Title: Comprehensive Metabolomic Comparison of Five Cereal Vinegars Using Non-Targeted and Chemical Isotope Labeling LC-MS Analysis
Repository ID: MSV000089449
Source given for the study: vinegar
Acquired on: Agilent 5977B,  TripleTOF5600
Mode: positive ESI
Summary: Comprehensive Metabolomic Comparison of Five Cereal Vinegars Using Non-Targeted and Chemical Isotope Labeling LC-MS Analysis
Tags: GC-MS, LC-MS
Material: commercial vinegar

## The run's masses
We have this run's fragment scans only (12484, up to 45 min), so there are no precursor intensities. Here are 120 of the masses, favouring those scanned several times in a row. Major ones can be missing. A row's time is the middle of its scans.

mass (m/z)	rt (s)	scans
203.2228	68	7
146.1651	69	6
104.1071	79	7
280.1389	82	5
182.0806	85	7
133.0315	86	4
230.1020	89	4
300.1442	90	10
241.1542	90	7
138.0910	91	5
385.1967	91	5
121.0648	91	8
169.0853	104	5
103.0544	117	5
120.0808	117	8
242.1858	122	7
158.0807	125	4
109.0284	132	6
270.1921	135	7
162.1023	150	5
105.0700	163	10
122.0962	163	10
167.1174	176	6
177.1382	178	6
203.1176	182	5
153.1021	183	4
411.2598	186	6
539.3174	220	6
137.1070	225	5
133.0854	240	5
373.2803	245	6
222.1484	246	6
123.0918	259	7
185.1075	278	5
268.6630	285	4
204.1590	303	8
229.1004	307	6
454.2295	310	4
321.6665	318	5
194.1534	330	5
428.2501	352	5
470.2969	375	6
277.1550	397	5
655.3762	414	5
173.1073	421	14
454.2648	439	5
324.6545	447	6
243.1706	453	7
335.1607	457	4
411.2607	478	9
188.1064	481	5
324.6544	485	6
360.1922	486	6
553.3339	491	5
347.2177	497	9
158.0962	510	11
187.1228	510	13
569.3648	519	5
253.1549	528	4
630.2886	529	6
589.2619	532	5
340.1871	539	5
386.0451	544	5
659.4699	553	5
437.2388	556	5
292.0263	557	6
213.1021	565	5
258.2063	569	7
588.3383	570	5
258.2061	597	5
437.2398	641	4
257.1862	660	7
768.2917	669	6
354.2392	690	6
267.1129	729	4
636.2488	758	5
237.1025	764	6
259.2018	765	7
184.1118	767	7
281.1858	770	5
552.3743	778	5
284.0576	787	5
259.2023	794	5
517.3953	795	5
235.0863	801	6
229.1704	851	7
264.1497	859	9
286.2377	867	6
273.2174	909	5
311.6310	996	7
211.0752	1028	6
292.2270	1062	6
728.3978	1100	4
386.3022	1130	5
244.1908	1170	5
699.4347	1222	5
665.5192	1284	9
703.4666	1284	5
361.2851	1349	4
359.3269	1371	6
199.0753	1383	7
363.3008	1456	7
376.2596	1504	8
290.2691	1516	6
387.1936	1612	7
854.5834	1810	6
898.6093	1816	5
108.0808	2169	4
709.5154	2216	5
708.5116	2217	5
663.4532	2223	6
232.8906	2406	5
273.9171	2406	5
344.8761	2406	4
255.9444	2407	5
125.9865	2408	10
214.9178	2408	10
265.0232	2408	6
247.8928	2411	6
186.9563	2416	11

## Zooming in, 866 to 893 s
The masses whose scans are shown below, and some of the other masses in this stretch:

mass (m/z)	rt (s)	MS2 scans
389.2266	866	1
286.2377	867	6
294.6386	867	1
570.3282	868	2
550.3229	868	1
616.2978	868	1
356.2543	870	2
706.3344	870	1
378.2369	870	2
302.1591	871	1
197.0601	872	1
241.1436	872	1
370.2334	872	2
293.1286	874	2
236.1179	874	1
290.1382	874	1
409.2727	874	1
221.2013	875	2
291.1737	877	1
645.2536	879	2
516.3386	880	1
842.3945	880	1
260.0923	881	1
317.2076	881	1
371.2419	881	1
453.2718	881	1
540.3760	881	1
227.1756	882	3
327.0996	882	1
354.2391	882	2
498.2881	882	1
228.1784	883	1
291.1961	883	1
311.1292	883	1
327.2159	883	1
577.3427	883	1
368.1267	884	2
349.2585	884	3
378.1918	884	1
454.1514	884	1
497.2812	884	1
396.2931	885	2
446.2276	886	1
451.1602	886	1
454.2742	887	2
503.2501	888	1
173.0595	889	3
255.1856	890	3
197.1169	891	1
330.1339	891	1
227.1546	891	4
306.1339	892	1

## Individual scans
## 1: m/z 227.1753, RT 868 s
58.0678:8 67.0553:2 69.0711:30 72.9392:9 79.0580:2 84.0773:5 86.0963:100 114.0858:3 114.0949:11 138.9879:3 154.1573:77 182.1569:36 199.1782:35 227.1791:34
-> The ion is C12H23N2O2+. This scan alone may not settle the call.

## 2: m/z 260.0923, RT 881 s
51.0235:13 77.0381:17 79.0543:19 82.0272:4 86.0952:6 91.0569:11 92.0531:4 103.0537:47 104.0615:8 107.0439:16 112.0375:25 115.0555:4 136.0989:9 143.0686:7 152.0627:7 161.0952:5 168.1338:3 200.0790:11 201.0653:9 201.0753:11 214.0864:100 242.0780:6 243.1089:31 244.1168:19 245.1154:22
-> C14H14NO4+; most likely C14H13NO4 as [M+H]+. No structure assigned. (p = 0.78).
Annotated peaks: 51.0235 C4H3+ | 77.0381 C6H5+ | 79.0543 C6H7+ | 103.0537 C8H7+ | 115.0555 C9H7+ | 161.0952 C11H13O+ | 214.0864 C13H12NO2+

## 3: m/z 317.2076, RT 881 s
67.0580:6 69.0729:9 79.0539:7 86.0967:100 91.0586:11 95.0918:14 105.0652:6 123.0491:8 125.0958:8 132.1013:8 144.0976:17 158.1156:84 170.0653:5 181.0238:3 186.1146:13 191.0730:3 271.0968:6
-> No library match. Formula candidates: C16H25N6O+ 0.11. Low-mass fragments fit 105.0652 C3H9N2O2+, 86.0967 C5H12N+, 79.0539 C6H7+. Commonly read as 86.0967 (leucine or isoleucine immonium), though other structures fit.

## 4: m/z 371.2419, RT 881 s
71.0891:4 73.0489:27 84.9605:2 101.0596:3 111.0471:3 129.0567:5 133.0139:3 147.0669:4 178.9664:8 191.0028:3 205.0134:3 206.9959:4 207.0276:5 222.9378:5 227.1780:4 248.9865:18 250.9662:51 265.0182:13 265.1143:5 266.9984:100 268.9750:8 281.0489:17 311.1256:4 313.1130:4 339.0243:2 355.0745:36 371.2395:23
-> Reads as siloxane background ion. (p = 0.95)

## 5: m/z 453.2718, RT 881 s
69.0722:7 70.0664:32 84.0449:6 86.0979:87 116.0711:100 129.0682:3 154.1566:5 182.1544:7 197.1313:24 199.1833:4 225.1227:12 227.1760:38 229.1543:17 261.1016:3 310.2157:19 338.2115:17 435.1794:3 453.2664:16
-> C22H37N4O6+; most likely C22H36N4O6 as [M+H]+. No structure assigned. (p = 0.79).
Annotated peaks: 70.0664 C4H8N+ | 84.0449 C4H6NO+ | 116.0711 C5H10NO2+ | 182.1544 C11H20NO+ | 197.1313 C15H17+ | 225.1227 C11H17N2O3+ | 227.1760 C12H23N2O2+ | 229.1543 C11H21N2O3+ | 310.2157 C21H28NO+ | 453.2664 C22H37N4O6+ (precursor)

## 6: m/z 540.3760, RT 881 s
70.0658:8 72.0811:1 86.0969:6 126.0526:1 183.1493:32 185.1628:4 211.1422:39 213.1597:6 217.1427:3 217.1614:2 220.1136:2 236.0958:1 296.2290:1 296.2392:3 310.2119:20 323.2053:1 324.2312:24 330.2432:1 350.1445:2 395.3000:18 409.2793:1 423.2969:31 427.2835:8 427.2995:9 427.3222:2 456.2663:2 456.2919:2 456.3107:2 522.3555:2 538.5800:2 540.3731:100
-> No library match. Formula: undetermined. Low-mass fragments fit 86.0969 C5H12N+, 70.0658 C4H8N+. Commonly read as 86.0969 (leucine or isoleucine immonium), 70.0658 (proline immonium), though other structures fit.

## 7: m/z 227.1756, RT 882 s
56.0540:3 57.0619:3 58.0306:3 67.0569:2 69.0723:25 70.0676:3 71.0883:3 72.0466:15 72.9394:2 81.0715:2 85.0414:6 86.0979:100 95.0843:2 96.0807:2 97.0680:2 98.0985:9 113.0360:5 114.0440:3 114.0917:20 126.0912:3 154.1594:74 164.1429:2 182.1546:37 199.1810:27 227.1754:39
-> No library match. Formula: undetermined. Precursor loses CO to 199.1810, CH3NO to 182.1546. Low-mass fragments fit 154.1594 C10H20N+.

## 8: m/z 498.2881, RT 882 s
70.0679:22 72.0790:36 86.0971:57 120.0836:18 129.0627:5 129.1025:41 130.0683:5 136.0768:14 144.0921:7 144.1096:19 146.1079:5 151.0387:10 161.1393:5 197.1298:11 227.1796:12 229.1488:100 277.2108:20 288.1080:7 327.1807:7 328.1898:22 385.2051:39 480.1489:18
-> Best ion formula, uncertain: C26H44NO6S+. This spectrum alone may not be enough to confirm it. (p = 0.65).
Annotated peaks: 86.0971 C5H12N+ | 120.0836 C5H14NS+ | 130.0683 C6H12NS+ | 136.0768 C8H10NO+ | 151.0387 C8H7O3+ | 227.1796 C17H23+ | 327.1807 C17H27O6+ | 328.1898 C17H28O6+• | 385.2051 C20H33O5S+
Ranked candidates for C26H45NO7S [M+H-H2O]+: Taurocholic acid, CC(CCC(=O)NCCS(=O)(=O)O)C1CCC2C3C(O)CC4CC(O)CCC4(C)C3CC(O)C12C: 0.26 | not listed: 0.74

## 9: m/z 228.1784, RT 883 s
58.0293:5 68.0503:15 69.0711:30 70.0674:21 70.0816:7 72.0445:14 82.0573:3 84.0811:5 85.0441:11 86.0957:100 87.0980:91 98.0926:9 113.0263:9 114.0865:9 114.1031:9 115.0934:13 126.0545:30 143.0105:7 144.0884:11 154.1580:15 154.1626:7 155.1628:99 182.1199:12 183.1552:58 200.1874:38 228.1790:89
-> The ion is C12H23N2O2+. What was isolated is the M+1 isotope of that ion.

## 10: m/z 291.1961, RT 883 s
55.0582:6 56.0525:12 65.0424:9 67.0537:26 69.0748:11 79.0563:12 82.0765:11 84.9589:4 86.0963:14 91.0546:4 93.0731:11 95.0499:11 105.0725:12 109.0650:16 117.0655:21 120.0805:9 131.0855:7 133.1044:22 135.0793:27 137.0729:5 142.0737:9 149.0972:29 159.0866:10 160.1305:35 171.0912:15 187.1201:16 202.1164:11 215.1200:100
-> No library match. Formula: undetermined. Low-mass fragments fit 149.0972 C10H13O+, 131.0855 C10H11+, 95.0499 C6H7O+, 86.0963 C5H12N+, 67.0537 C5H7+.

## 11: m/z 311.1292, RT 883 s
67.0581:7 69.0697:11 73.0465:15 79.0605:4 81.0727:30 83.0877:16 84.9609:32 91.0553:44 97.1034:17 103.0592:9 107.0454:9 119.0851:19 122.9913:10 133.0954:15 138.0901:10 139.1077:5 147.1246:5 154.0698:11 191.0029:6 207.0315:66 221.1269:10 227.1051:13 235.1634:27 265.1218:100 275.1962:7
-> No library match. Formula: undetermined. Low-mass fragments fit 147.1246 C5H15N4O+, 119.0851 C9H11+, 91.0553 C7H7+, 69.0697 C5H9+. Commonly read as 91.0553 (benzyl or tropylium), though other structures fit.

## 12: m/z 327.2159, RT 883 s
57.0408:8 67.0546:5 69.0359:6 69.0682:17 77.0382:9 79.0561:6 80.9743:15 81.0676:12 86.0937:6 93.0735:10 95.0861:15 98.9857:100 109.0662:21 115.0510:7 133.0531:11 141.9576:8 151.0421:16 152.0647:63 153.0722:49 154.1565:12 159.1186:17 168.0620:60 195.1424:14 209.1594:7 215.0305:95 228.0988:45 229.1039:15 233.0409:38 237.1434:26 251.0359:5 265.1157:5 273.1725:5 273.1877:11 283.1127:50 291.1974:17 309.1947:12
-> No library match. Formula: undetermined. Low-mass fragments fit 95.0861 C7H11+, 77.0382 C6H5+, 67.0546 C5H7+.

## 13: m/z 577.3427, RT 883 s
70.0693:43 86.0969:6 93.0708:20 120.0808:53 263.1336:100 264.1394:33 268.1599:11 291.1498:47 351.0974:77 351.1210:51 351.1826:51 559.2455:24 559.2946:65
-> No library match. Formula: undetermined. Low-mass fragments fit 120.0808 C8H10N+, 93.0708 C7H9+, 86.0969 C5H12N+. Commonly read as 120.0808 (phenylalanine immonium), though other structures fit.

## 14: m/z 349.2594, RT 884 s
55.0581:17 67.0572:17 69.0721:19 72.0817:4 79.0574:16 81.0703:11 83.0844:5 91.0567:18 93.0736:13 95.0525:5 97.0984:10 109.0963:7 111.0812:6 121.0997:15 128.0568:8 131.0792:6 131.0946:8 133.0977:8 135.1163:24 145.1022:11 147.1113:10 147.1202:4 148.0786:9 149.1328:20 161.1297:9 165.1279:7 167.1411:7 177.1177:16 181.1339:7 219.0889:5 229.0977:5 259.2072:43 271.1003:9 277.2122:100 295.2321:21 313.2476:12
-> C18H37O6+; most likely C18H36O6 as [M+H]+. No structure assigned. Some main peaks are unassigned, so the spectrum may be mixed.

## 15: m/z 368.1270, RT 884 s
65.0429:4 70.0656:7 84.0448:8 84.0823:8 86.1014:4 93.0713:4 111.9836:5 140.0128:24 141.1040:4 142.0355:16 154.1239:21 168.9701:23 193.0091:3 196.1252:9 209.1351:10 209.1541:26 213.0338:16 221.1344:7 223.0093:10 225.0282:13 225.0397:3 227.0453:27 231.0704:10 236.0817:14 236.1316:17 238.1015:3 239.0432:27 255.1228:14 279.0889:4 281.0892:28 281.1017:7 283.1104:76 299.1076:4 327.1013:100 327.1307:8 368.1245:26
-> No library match. Formula: undetermined. Low-mass fragments fit 154.1239 C9H16NO+, 84.0448 C4H6NO+, 70.0656 C4H8N+.

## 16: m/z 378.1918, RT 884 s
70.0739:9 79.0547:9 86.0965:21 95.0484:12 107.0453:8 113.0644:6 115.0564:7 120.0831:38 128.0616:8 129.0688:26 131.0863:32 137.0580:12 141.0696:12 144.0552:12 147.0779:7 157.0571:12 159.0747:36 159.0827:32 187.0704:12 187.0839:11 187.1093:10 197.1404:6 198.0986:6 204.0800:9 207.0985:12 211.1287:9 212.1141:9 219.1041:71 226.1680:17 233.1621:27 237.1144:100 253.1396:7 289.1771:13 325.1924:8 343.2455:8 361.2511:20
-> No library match. Formula: undetermined. Low-mass fragments fit 141.0696 C11H9+, 131.0863 C10H11+, 86.0965 C5H12N+, 79.0547 C6H7+. Commonly read as 86.0965 (leucine or isoleucine immonium), though other structures fit.

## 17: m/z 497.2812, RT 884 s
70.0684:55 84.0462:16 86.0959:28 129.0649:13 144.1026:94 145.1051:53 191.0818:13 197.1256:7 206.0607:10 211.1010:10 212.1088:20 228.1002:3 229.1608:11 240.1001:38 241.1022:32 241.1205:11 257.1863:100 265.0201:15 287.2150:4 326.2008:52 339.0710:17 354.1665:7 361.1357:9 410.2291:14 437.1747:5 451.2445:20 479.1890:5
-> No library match. Formula: undetermined. Low-mass fragments fit 144.1026 C7H14NO2+, 86.0959 C5H12N+. Commonly read as 86.0959 (leucine or isoleucine immonium), though other structures fit.

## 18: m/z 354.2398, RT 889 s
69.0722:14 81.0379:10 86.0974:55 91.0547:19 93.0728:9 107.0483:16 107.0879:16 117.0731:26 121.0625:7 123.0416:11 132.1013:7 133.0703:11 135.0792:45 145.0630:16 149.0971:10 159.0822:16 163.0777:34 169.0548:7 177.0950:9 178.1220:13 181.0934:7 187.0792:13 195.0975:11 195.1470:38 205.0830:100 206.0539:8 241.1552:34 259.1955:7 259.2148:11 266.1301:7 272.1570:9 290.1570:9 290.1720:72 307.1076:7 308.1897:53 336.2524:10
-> Best ion formula, uncertain: C18H32N3O4+. This scan alone may not settle the call. Some main peaks are unassigned, so the spectrum may be mixed.

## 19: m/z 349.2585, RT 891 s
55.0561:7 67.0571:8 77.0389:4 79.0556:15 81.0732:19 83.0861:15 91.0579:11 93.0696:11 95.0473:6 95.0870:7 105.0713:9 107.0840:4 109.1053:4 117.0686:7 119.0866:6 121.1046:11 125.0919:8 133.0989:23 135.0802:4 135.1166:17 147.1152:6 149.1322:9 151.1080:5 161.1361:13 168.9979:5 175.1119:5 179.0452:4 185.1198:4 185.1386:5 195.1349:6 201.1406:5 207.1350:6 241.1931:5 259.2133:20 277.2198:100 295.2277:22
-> C18H37O6+; most likely C18H36O6 as [M+H]+. No structure assigned. Some main peaks are unassigned, so the spectrum may be mixed.

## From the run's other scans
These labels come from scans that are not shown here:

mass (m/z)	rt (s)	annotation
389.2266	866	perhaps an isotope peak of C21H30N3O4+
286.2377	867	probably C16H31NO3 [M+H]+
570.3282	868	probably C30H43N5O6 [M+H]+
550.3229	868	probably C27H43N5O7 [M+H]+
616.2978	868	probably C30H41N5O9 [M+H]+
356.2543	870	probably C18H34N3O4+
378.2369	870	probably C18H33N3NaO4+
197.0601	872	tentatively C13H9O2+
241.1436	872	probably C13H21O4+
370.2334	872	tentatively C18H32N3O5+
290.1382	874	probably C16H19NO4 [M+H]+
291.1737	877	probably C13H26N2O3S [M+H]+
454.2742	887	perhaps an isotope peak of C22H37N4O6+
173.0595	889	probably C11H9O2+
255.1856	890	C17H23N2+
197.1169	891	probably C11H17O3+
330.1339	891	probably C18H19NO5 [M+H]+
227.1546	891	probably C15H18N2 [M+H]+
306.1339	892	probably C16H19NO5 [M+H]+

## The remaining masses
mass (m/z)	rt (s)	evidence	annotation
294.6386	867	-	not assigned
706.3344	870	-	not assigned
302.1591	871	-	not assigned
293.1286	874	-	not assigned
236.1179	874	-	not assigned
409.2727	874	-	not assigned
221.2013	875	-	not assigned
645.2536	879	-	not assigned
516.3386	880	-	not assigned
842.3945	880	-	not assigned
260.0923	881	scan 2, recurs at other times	probably C14H13NO4 [M+H]+ (perhaps background, or a peak's tail)
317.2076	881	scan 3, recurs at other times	not assigned (perhaps background, or a peak's tail)
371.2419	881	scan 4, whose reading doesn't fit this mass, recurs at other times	not assigned (perhaps background, or a peak's tail)
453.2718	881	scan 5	probably C22H36N4O6 [M+H]+
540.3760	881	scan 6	not assigned
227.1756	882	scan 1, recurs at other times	probably C12H23N2O2+ (perhaps background, or a peak's tail)
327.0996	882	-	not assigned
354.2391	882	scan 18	tentatively C18H32N3O4+ (the spectrum may be mixed)
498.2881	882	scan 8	tentatively C26H44NO6S+
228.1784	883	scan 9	perhaps an isotope peak of C12H23N2O2+
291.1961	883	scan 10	not assigned
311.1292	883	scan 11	not assigned
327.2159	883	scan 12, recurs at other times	not assigned (perhaps background, or a peak's tail)
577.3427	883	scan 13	not assigned
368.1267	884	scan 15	not assigned
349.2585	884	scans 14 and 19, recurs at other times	probably C18H36O6 [M+H]+ (the spectrum may be mixed) (perhaps background, or a peak's tail)
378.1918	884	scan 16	not assigned
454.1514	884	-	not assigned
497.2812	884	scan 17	not assigned
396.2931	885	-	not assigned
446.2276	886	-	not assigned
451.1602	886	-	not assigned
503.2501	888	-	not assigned